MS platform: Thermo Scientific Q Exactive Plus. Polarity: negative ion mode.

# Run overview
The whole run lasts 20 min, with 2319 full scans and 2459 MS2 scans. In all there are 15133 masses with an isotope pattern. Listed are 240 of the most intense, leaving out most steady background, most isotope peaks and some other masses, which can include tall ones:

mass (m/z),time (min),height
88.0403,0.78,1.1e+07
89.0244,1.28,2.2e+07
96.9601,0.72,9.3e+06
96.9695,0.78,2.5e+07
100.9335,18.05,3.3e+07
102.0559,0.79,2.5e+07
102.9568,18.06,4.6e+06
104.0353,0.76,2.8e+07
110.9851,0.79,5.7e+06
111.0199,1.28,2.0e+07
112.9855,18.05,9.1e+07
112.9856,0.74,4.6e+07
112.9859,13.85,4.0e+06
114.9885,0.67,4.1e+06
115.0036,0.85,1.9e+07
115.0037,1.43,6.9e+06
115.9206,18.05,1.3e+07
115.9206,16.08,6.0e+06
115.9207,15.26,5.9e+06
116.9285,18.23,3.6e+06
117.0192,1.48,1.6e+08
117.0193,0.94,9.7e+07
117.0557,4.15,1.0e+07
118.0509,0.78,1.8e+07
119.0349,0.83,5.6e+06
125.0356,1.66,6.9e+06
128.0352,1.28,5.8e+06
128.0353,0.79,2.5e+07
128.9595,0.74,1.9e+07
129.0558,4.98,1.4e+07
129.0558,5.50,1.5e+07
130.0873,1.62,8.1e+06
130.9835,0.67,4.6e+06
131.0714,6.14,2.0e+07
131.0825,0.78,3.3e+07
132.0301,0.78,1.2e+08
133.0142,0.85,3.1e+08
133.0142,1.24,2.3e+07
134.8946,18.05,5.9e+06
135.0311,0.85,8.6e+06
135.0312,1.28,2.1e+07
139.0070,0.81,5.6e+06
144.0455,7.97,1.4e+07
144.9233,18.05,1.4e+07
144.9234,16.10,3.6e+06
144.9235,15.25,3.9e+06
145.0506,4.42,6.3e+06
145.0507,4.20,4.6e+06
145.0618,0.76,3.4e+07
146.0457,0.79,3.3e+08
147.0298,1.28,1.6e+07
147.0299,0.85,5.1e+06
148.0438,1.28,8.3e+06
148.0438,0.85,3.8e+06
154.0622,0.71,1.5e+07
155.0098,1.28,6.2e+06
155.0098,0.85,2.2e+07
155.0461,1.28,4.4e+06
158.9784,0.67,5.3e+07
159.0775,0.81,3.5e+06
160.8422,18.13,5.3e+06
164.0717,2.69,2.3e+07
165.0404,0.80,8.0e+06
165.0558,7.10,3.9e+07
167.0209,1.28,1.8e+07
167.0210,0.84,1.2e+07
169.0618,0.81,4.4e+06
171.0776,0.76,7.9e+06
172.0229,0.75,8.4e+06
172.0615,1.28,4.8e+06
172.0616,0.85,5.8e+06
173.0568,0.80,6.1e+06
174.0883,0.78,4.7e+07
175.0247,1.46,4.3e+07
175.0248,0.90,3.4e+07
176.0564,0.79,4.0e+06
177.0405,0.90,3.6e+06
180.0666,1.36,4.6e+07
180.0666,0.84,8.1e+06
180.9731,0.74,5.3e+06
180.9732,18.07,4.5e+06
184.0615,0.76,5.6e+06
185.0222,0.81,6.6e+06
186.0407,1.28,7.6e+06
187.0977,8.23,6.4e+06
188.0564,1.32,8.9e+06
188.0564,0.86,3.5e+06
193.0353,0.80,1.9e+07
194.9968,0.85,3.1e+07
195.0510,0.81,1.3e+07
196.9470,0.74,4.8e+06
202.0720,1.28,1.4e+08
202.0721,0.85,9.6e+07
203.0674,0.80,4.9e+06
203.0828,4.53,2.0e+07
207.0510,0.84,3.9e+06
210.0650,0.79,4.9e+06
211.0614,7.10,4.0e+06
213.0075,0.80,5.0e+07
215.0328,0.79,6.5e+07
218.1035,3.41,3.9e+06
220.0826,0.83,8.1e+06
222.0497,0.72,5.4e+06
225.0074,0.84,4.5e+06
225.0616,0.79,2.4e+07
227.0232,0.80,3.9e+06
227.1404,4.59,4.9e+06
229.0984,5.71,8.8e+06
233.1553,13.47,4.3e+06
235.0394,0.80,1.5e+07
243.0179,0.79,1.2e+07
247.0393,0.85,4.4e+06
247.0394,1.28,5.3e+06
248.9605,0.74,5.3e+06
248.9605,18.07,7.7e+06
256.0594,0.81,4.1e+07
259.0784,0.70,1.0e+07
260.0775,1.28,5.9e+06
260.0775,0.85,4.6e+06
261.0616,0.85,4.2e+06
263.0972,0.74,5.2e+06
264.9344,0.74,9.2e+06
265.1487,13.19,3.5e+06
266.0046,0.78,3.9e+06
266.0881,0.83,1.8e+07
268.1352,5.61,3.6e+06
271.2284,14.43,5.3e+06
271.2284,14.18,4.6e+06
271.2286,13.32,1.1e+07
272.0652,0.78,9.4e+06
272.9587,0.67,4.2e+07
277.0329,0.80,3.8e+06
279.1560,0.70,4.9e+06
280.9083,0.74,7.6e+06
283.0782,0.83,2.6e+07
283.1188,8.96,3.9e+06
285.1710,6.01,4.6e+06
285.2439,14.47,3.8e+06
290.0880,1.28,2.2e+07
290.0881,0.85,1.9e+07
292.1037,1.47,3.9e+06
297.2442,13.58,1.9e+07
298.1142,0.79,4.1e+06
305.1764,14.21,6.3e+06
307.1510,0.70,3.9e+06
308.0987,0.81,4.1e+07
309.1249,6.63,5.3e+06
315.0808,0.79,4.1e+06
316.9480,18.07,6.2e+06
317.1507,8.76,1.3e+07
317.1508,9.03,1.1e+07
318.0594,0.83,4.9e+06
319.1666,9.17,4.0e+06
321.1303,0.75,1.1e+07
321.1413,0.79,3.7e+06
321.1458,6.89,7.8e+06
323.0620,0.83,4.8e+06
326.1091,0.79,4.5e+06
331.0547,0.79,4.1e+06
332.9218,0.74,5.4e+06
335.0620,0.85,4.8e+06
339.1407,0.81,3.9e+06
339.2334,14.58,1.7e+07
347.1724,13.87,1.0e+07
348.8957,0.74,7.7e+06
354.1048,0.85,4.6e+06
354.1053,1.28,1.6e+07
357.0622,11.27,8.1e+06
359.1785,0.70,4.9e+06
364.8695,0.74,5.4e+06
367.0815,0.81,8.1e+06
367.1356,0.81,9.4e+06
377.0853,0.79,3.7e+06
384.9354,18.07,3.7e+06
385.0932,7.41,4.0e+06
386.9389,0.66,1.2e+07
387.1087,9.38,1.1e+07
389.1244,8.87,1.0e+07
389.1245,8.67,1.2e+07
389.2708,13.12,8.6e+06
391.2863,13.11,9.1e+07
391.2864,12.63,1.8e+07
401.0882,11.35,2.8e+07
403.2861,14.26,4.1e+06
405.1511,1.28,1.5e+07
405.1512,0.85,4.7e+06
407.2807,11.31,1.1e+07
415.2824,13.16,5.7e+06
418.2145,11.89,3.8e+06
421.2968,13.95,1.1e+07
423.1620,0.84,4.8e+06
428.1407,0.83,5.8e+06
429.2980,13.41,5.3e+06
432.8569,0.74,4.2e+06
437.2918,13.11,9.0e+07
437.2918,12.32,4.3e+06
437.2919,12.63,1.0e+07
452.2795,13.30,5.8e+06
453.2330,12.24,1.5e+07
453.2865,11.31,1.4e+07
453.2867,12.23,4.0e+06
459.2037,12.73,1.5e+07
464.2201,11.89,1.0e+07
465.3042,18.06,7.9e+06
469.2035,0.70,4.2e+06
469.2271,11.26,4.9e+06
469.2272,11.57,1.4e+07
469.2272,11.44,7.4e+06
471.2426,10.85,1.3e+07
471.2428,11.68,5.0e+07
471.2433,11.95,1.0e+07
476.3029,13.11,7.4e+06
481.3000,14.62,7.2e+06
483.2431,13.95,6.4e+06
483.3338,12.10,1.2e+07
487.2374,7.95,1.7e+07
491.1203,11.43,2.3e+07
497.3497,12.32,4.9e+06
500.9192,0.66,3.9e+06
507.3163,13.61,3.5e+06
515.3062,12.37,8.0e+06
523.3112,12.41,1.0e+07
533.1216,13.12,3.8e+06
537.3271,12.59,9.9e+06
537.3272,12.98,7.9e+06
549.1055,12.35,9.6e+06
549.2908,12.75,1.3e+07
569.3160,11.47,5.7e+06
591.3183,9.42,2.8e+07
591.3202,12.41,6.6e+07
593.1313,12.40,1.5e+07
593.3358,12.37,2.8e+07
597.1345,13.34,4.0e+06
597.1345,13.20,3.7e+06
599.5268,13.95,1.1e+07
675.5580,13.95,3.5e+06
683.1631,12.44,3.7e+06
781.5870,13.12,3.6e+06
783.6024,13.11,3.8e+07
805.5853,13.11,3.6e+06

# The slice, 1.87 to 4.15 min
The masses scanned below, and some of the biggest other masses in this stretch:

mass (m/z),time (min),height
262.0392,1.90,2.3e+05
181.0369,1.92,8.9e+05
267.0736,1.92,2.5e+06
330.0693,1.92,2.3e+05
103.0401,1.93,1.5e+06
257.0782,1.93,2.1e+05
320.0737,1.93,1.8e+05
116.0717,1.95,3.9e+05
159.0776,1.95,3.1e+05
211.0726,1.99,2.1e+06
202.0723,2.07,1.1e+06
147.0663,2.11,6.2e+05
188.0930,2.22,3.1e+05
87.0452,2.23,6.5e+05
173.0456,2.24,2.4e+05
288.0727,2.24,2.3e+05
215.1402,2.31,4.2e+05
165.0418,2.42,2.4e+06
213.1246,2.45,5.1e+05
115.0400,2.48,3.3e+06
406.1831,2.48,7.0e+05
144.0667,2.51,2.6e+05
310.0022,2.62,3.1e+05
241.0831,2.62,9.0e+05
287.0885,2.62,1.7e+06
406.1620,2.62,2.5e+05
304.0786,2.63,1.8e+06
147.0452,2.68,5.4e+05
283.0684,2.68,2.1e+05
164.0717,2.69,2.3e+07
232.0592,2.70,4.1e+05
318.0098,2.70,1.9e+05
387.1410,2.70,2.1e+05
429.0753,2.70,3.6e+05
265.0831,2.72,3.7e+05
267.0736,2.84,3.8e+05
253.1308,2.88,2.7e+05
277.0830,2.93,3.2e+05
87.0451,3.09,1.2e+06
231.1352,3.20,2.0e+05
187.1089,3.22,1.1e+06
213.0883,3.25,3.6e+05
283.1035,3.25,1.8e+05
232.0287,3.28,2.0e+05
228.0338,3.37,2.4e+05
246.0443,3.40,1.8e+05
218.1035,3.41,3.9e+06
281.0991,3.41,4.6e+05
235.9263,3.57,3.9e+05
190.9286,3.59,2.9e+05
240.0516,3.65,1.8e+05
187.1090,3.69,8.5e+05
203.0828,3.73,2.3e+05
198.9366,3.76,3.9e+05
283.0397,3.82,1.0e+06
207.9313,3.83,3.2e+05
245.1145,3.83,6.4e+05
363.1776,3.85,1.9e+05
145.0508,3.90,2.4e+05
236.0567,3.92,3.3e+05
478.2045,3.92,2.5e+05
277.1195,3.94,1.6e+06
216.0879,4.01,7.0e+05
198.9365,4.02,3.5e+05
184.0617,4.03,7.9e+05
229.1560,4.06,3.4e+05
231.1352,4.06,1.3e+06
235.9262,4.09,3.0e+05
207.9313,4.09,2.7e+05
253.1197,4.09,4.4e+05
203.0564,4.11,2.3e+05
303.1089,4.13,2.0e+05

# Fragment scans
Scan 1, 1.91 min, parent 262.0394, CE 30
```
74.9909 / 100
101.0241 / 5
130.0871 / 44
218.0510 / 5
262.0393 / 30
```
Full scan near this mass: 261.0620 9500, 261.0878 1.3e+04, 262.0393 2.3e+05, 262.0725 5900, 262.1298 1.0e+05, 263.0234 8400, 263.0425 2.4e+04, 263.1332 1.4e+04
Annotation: Assigned ions: 130.0871 C6H12NO2-, 101.0241 C4H5O3-, 74.9909 C2H3OS-. Ion C9H12NO6S-, likely [M-H]- of C9H13NO6S; structure open.

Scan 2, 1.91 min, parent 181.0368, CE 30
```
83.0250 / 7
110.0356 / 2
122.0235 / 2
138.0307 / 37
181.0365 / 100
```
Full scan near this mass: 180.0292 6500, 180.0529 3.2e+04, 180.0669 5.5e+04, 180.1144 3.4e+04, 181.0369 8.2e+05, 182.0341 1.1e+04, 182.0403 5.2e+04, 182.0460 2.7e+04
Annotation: 1-methyluric acid, C6H6N4O3, [M-H]-, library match (level 2). SMILES Cn1c(O)nc2[nH]c(O)nc2c1=O

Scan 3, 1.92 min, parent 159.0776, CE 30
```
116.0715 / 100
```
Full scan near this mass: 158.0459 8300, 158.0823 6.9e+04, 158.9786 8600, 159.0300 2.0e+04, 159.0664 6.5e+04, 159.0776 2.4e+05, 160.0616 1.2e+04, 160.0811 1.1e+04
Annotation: Ion C6H11N2O3-, likely [M-H]- of C6H12N2O3; structure open.
Chance of each structure for C6H12N2O3 [M-H]-:
N-carbamoyl-valine, CC(C)C(NC(N)=O)C(=O)O 0.11
not listed 0.89

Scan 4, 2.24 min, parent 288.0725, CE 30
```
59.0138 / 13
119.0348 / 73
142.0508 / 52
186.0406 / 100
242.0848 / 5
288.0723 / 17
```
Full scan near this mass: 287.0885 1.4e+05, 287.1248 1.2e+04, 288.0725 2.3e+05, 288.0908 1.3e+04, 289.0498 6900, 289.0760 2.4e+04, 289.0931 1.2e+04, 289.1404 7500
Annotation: Assigned ions: 186.0406 C7H8NO5-, 142.0508 C6H8NO3-, 119.0348 C4H7O4-. The ion is best explained as C11H14NO8-.

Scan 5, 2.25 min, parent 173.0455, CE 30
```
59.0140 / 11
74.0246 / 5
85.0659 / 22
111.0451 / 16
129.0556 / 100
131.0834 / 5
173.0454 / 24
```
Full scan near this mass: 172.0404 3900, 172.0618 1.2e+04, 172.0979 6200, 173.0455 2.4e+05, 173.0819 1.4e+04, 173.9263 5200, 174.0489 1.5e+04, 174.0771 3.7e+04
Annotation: Ion C7H9O5-, likely [M-H]- of C7H10O5; structure open.
Chance of each structure for C7H10O5 [M-H]-:
2-Oxoheptanedioic acid, O=C(O)CCCCC(=O)C(=O)O 0.23
2-(2-oxopropyl)butanedioic acid, CC(=O)CC(CC(=O)O)C(=O)O 0.07
not listed 0.70

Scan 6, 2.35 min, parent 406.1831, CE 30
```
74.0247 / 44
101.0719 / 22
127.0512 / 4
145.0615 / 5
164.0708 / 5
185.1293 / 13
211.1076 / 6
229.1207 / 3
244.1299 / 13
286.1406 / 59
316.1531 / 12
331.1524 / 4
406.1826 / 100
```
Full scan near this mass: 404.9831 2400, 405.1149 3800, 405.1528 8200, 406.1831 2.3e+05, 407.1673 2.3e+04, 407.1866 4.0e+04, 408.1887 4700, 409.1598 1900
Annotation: Ion C16H28N3O9-, likely [M-H]- of C16H29N3O9; structure open.

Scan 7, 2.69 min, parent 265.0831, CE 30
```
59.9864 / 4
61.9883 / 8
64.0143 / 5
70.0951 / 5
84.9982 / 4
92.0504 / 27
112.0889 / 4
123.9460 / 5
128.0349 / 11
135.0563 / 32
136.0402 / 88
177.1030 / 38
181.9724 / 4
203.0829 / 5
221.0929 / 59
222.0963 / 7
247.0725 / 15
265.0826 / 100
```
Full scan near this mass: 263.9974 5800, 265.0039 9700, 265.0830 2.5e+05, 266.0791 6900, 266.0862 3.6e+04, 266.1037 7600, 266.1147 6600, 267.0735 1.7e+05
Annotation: Peaks explained: 247.0725 C12H11N2O4-, 221.0929 C11H13N2O3-, 177.1030 C10H13N2O-, 136.0402 C7H6NO2-, 135.0563 C7H7N2O-, 92.0504 C6H6N-. The ion is C12H13N2O5-. Class: Carboxylic acids and derivatives.

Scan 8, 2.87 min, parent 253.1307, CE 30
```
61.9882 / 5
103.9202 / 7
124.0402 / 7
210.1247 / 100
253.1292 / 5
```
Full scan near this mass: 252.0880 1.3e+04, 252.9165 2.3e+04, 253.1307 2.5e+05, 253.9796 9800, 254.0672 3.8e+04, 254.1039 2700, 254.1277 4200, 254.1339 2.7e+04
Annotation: Ion C11H17N4O3-, likely [M-H]- of C11H18N4O3; structure open.
Chance of each structure for C11H18N4O3 [M-H]-:
NC(=O)CN1CCC(NC(=O)C2CCCN2)C1=O 0.07
NC(=O)NCCCC1NC(=O)C2CCCN2C1=O (in silico) 0.03
not listed 0.90

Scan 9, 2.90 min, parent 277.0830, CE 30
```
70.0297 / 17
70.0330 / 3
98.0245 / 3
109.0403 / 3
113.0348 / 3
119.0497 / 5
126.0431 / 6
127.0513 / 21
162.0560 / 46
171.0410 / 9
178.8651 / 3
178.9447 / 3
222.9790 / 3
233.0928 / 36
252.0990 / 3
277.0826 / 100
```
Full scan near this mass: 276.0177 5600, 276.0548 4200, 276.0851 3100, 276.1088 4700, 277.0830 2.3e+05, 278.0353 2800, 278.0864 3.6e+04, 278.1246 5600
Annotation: Fragment formulas: 233.0928 C12H13N2O3-, 162.0560 C9H8NO2-, 127.0513 C5H7N2O2-, 70.0297 C3H4NO-. Ion C13H13N2O5-, likely [M-H]- of C13H14N2O5; structure open.
Chance of each structure for C13H14N2O5 [M-H]-:
O=C(O)CC1NC(=O)C(Cc2ccc(O)cc2)NC1=O (in silico) 0.14
not listed 0.86

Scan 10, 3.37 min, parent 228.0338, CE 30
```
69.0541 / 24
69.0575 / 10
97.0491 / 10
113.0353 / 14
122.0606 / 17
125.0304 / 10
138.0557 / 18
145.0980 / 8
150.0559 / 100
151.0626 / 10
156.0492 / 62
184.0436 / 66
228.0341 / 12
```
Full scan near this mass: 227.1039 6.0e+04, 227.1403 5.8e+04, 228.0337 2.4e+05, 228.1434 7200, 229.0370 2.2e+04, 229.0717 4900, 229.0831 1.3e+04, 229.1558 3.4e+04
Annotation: Ion C9H10NO4S-, likely [M-H]- of C9H11NO4S; structure open.
Chance of each structure for C9H11NO4S [M-H]-:
CC1=C(O)C(=O)C2(C)SCC(C(=O)O)N12 0.08
CC1(C)SC2C(C=O)C(=O)N2C1C(=O)O (in silico) 0.04
not listed 0.88

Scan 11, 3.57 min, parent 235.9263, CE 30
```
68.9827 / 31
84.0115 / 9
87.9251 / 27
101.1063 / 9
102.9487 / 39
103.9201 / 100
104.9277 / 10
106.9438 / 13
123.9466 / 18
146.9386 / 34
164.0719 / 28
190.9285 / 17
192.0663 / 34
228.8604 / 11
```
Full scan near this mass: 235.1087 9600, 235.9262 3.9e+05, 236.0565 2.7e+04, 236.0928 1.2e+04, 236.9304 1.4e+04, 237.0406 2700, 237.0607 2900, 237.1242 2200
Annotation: Reads as inorganic or metal-containing ion.

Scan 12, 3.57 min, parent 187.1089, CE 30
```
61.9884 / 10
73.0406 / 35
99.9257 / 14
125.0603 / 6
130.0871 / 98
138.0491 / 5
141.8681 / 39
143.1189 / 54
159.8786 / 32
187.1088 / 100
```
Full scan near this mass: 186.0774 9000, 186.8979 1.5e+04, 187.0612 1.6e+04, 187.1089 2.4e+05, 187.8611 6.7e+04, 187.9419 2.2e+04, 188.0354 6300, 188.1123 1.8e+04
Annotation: Mass differences fit CO2 to 143.1189. Tentatively Gly-Leu, CC(C)CC(NC(=O)CN)C(=O)O or a related isomer (C8H16N2O3, [M-H]-).

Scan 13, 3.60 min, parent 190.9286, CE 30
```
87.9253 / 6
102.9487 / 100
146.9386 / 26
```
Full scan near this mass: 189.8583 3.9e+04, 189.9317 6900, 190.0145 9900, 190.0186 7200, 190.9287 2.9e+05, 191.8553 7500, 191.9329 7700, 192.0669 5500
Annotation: Reads as inorganic or metal-containing ion.

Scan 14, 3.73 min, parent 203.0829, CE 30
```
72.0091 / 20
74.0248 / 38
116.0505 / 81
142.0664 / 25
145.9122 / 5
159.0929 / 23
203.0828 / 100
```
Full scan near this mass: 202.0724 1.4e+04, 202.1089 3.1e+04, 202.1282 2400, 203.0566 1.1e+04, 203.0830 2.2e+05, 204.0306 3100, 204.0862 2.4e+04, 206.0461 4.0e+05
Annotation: Putatively Tryptophan (C11H12N2O2, [M-H]-): NC(Cc1c[nH]c2ccccc12)C(=O)O

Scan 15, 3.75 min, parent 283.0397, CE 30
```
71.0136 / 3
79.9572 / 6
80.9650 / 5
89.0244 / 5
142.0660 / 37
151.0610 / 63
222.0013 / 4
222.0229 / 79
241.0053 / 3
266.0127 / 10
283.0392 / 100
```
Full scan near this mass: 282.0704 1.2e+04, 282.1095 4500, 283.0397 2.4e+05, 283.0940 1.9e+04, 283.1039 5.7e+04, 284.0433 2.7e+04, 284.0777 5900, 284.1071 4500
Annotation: Ion C11H11N2O5S-, likely [M-H]- of C11H12N2O5S; structure open.
Chance of each structure for C11H12N2O5S [M-H]-:
2-amino-3-(2-sulfo-1H-indol-3-yl)propanoic acid, NC(Cc1c(S(=O)(=O)O)[nH]c2ccccc12)C(=O)O 0.13
2-amino-3-(1-sulfoindol-3-yl)propanoic acid, NC(Cc1cn(S(=O)(=O)O)c2ccccc12)C(=O)O 0.10
NC(Cc1c[nH]c2ccc(S(=O)(=O)O)cc12)C(=O)O (in silico) 0.07
not listed 0.70

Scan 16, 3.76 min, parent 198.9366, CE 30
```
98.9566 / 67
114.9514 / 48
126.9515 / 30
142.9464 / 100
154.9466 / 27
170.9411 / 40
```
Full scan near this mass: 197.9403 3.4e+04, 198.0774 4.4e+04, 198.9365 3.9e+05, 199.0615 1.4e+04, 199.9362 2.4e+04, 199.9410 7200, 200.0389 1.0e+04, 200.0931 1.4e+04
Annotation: Reads as inorganic or metal-containing ion.

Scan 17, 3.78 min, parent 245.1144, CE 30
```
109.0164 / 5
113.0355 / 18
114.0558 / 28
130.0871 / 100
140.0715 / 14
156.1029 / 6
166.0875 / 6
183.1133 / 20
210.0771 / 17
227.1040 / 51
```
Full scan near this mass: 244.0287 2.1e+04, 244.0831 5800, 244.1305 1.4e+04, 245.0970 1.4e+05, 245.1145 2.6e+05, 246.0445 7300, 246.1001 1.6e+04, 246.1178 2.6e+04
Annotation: Fragment formulas: 227.1040 C10H15N2O4-, 130.0871 C6H12NO2-, 114.0558 C5H8NO2-. Ion C10H17N2O5-, likely [M-H]- of C10H18N2O5; structure open.
Chance of each structure for C10H18N2O5 [M-H]-:
aspartylleucine, CC(C)CC(NC(=O)C(N)CC(=O)O)C(=O)O 0.16
Asp-Ile, CCC(C)C(NC(=O)C(N)CC(=O)O)C(=O)O 0.14
not listed 0.70

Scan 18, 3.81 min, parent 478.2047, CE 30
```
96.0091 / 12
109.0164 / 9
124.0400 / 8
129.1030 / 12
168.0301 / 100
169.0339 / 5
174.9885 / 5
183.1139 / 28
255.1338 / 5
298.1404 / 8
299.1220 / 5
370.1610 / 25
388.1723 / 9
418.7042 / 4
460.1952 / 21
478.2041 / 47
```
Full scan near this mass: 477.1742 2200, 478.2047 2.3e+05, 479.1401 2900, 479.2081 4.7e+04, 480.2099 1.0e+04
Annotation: Assigned product ions: 370.1610 C16H24N3O7-, 183.1139 C9H15N2O2-, 168.0301 C7H6NO4-. Ion C19H32N3O11-, likely [M-H]- of C19H33N3O11; structure open. Class: Carboxylic acids and derivatives.

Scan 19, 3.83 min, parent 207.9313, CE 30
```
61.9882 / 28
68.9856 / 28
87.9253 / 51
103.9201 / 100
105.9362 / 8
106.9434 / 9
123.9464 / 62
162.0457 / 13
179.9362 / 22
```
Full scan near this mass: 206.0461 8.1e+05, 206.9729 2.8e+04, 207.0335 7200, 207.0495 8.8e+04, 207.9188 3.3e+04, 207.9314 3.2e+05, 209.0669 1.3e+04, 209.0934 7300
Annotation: Reads as inorganic or metal-containing ion.

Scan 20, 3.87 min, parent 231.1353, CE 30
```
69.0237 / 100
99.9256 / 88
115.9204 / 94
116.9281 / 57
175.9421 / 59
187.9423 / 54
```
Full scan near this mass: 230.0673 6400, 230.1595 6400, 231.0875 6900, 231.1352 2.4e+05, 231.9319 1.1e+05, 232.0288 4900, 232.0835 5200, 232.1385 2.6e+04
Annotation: The ion is C10H19N2O4-. This scan alone may not settle the call. Some main peaks are unassigned, so the spectrum may be mixed.

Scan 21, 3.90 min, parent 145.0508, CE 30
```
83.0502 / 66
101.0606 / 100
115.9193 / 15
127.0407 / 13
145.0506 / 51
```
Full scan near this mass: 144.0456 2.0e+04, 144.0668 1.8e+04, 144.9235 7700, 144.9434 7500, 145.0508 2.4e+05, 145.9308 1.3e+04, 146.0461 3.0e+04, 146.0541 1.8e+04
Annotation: The ion is C6H9O4-.

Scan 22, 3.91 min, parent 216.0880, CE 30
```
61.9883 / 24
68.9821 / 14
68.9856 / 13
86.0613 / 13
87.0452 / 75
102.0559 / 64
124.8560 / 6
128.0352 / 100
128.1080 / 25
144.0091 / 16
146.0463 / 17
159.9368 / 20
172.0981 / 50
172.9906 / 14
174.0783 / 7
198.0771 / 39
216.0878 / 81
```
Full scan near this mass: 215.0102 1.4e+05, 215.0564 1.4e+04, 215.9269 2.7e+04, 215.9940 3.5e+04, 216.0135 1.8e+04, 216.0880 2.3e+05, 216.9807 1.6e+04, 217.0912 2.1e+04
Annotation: Fragments: 172.0981 C8H14NO3-, 128.0352 C5H6NO3-, 102.0559 C4H8NO2-, 87.0452 C4H7O2-. The ion is C9H14NO5-.

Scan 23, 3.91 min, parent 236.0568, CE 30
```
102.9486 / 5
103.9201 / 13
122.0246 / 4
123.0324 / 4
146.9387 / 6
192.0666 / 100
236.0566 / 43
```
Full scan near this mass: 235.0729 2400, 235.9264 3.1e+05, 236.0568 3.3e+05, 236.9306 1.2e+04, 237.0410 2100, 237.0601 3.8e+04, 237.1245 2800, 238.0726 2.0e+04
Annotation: The ion is C11H10NO5-. This ion alone may not settle the call.

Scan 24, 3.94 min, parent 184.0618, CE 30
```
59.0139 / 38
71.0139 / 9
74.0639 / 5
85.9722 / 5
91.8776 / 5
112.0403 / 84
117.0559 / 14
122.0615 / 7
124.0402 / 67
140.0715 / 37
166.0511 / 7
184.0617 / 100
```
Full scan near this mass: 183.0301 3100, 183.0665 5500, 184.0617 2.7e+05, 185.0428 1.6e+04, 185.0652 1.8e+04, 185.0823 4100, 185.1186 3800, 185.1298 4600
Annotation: The ion is C8H10NO4-.

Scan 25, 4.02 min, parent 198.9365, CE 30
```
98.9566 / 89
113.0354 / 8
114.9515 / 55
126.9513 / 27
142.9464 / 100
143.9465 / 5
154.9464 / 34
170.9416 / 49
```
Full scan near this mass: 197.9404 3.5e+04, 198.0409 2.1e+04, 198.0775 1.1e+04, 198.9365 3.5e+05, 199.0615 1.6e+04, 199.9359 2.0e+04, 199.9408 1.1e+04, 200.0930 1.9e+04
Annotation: Reads as inorganic or metal-containing ion.

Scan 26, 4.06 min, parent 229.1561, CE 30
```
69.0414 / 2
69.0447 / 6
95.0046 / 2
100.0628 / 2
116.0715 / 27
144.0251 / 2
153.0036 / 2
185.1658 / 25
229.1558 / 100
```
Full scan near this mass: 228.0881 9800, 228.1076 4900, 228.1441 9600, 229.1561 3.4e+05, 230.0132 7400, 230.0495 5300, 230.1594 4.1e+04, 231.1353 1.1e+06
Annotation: Ion C11H21N2O3-, likely [M-H]- of C11H22N2O3; structure open.
Chance of each structure for C11H22N2O3 [M-H]-:
Leucylvaline, CC(C)CC(N)C(=O)NC(C(=O)O)C(C)C 0.26
H-Ile-Val-OH, CCC(C)C(N)C(=O)NC(C(=O)O)C(C)C 0.12
not listed 0.62

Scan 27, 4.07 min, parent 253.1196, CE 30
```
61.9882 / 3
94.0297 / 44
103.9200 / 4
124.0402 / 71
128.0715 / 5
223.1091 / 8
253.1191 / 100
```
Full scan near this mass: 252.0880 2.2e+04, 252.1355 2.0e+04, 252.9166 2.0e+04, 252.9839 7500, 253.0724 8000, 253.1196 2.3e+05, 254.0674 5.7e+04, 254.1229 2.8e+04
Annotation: Fragment formulas: 223.1091 C11H15N2O3-, 124.0402 C6H6NO2-, 94.0297 C5H4NO-. Ion C12H17N2O4-, likely [M-H]- of C12H18N2O4; structure open.
Chance of each structure for C12H18N2O4 [M-H]-:
pyrraline, NC(CCCCn1c(C=O)ccc1CO)C(=O)O 0.23
Pyridosine, Cc1cc(=O)c(O)cn1CCCCC(N)C(=O)O 0.06
NC(CCCC[n+]1cc([O-])cc(CO)c1)C(=O)O 0.03
CCCCC(Nn1c(C=O)ccc1CO)C(=O)O 0.03
not listed 0.65

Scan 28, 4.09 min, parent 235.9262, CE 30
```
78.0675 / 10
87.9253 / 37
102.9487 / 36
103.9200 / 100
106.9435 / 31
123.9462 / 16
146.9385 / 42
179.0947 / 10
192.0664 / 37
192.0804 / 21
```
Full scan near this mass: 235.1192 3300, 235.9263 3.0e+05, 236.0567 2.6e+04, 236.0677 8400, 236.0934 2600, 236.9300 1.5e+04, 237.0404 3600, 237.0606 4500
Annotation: Reads as inorganic or metal-containing ion.

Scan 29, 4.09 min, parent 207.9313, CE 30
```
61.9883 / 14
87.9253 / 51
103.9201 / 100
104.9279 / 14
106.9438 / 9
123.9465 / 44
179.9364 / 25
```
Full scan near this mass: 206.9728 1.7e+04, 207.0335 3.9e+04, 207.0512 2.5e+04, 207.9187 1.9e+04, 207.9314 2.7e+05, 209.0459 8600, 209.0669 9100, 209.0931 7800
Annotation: Reads as inorganic or metal-containing ion.

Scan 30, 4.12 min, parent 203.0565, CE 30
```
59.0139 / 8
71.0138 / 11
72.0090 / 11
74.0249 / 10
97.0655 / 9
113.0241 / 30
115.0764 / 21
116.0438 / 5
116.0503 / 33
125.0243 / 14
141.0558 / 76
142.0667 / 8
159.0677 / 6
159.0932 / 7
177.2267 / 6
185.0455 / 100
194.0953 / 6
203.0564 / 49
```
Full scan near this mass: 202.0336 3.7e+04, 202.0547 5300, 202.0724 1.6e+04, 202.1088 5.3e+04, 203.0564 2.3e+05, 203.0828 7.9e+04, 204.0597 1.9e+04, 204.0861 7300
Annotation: Ion C8H11O6-, likely [M-H]- of C8H12O6; structure open.
Chance of each structure for C8H12O6 [M-H]-:
pentane-1,3,5-tricarboxylic acid, O=C(O)CCC(CCC(=O)O)C(=O)O 0.11
pentane-1,2,3-tricarboxylic acid, CCC(C(=O)O)C(CC(=O)O)C(=O)O 0.03
not listed 0.86

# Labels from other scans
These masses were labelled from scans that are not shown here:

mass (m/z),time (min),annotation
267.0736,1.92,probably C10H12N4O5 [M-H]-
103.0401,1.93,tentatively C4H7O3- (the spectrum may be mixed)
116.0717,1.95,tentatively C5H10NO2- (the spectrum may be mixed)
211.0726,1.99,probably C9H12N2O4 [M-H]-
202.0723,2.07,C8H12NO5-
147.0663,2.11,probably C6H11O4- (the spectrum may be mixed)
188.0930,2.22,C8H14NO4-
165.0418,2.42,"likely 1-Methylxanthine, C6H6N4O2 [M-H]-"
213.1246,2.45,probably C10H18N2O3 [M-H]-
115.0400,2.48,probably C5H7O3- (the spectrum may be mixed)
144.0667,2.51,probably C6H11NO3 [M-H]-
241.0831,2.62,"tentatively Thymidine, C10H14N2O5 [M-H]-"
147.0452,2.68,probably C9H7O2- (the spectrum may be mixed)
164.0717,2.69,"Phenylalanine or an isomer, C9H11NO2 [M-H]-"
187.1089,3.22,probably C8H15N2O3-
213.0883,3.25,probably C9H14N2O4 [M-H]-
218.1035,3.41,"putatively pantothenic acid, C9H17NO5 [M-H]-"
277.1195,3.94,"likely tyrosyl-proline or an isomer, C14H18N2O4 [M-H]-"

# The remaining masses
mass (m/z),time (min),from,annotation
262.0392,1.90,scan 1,probably C9H13NO6S [M-H]-
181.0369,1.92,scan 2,"putatively 1-methyluric acid, C6H6N4O3 [M-H]-"
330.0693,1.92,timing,probably [M+NO3]- of the molecule that gives 267.0736 (C10H12N4O5)
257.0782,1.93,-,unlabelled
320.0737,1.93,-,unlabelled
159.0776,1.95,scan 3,probably C6H12N2O3 [M-H]-
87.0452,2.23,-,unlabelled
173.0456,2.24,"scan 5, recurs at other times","probably C7H10O5 [M-H]- (perhaps background, or a peak's tail)"
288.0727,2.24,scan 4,C11H14NO8-
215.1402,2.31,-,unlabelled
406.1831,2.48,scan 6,probably C16H29N3O9 [M-H]-
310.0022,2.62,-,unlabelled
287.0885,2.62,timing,probably [M+HCOO]- of the molecule that gives 241.0831 (tentatively Thymidine)
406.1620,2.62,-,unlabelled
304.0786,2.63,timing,probably [M+NO3]- of the molecule that gives 241.0831 (tentatively Thymidine)
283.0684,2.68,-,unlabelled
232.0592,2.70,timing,probably [M-H+HCOONa]- of the molecule that gives 164.0717 (Phenylalanine or an isomer)
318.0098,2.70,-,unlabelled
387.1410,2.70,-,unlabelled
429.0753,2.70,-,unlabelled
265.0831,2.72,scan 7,C12H13N2O5-
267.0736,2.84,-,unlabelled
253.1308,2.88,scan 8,probably C11H18N4O3 [M-H]-
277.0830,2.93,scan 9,probably C13H14N2O5 [M-H]-
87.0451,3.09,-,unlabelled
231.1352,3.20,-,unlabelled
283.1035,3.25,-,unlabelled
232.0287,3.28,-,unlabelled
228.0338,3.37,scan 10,probably C9H11NO4S [M-H]-
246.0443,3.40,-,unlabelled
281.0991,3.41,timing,probably [M+NO3]- of the molecule that gives 218.1035 (putatively pantothenic acid)
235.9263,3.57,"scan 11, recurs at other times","probably an inorganic or metal-containing ion (perhaps background, or a peak's tail)"
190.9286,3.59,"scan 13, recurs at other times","probably an inorganic or metal-containing ion (perhaps background, or a peak's tail)"
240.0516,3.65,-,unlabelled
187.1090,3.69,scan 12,"tentatively Gly-Leu or an isomer, C8H16N2O3 [M-H]-"
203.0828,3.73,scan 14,"putatively Tryptophan, C11H12N2O2 [M-H]-"
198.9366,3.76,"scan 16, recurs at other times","probably an inorganic or metal-containing ion (perhaps background, or a peak's tail)"
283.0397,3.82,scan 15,probably C11H12N2O5S [M-H]-
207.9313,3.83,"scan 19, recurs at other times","probably an inorganic or metal-containing ion (perhaps background, or a peak's tail)"
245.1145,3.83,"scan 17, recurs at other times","probably C10H18N2O5 [M-H]- (perhaps background, or a peak's tail)"
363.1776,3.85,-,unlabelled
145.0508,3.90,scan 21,C6H9O4-
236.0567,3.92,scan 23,probably C11H10NO5-
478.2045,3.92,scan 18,probably C19H33N3O11 [M-H]-
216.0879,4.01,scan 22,C9H14NO5-
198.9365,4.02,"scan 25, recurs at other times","probably an inorganic or metal-containing ion (perhaps background, or a peak's tail)"
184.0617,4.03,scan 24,C8H10NO4-
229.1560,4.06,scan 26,probably C11H22N2O3 [M-H]-
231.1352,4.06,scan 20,probably C10H19N2O4- (the spectrum may be mixed)
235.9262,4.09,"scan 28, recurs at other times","probably an inorganic or metal-containing ion (perhaps background, or a peak's tail)"
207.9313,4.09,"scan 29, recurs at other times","probably an inorganic or metal-containing ion (perhaps background, or a peak's tail)"
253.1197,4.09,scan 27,probably C12H18N2O4 [M-H]-
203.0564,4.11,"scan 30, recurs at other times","probably C8H12O6 [M-H]- (perhaps background, or a peak's tail)"
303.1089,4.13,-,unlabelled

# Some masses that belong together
- At 1.92 min, 2 masses probably come from one molecule, C10H12N4O5: 267.0736 [M-H]- and 330.0693 [M+NO3]-.
- At 2.62 min, 3 masses probably come from one molecule, tentatively Thymidine (C10H14N2O5): 241.0831 [M-H]-, 287.0885 [M+HCOO]- and 304.0786 [M+NO3]-.
- At 2.69 min, 2 masses probably come from one molecule, Phenylalanine or an isomer (C9H11NO2): 164.0717 [M-H]- and 232.0592 [M-H+HCOONa]-.
- At 3.41 min, 2 masses probably come from one molecule, putatively pantothenic acid (C9H17NO5): 218.1035 [M-H]- and 281.0991 [M+NO3]-.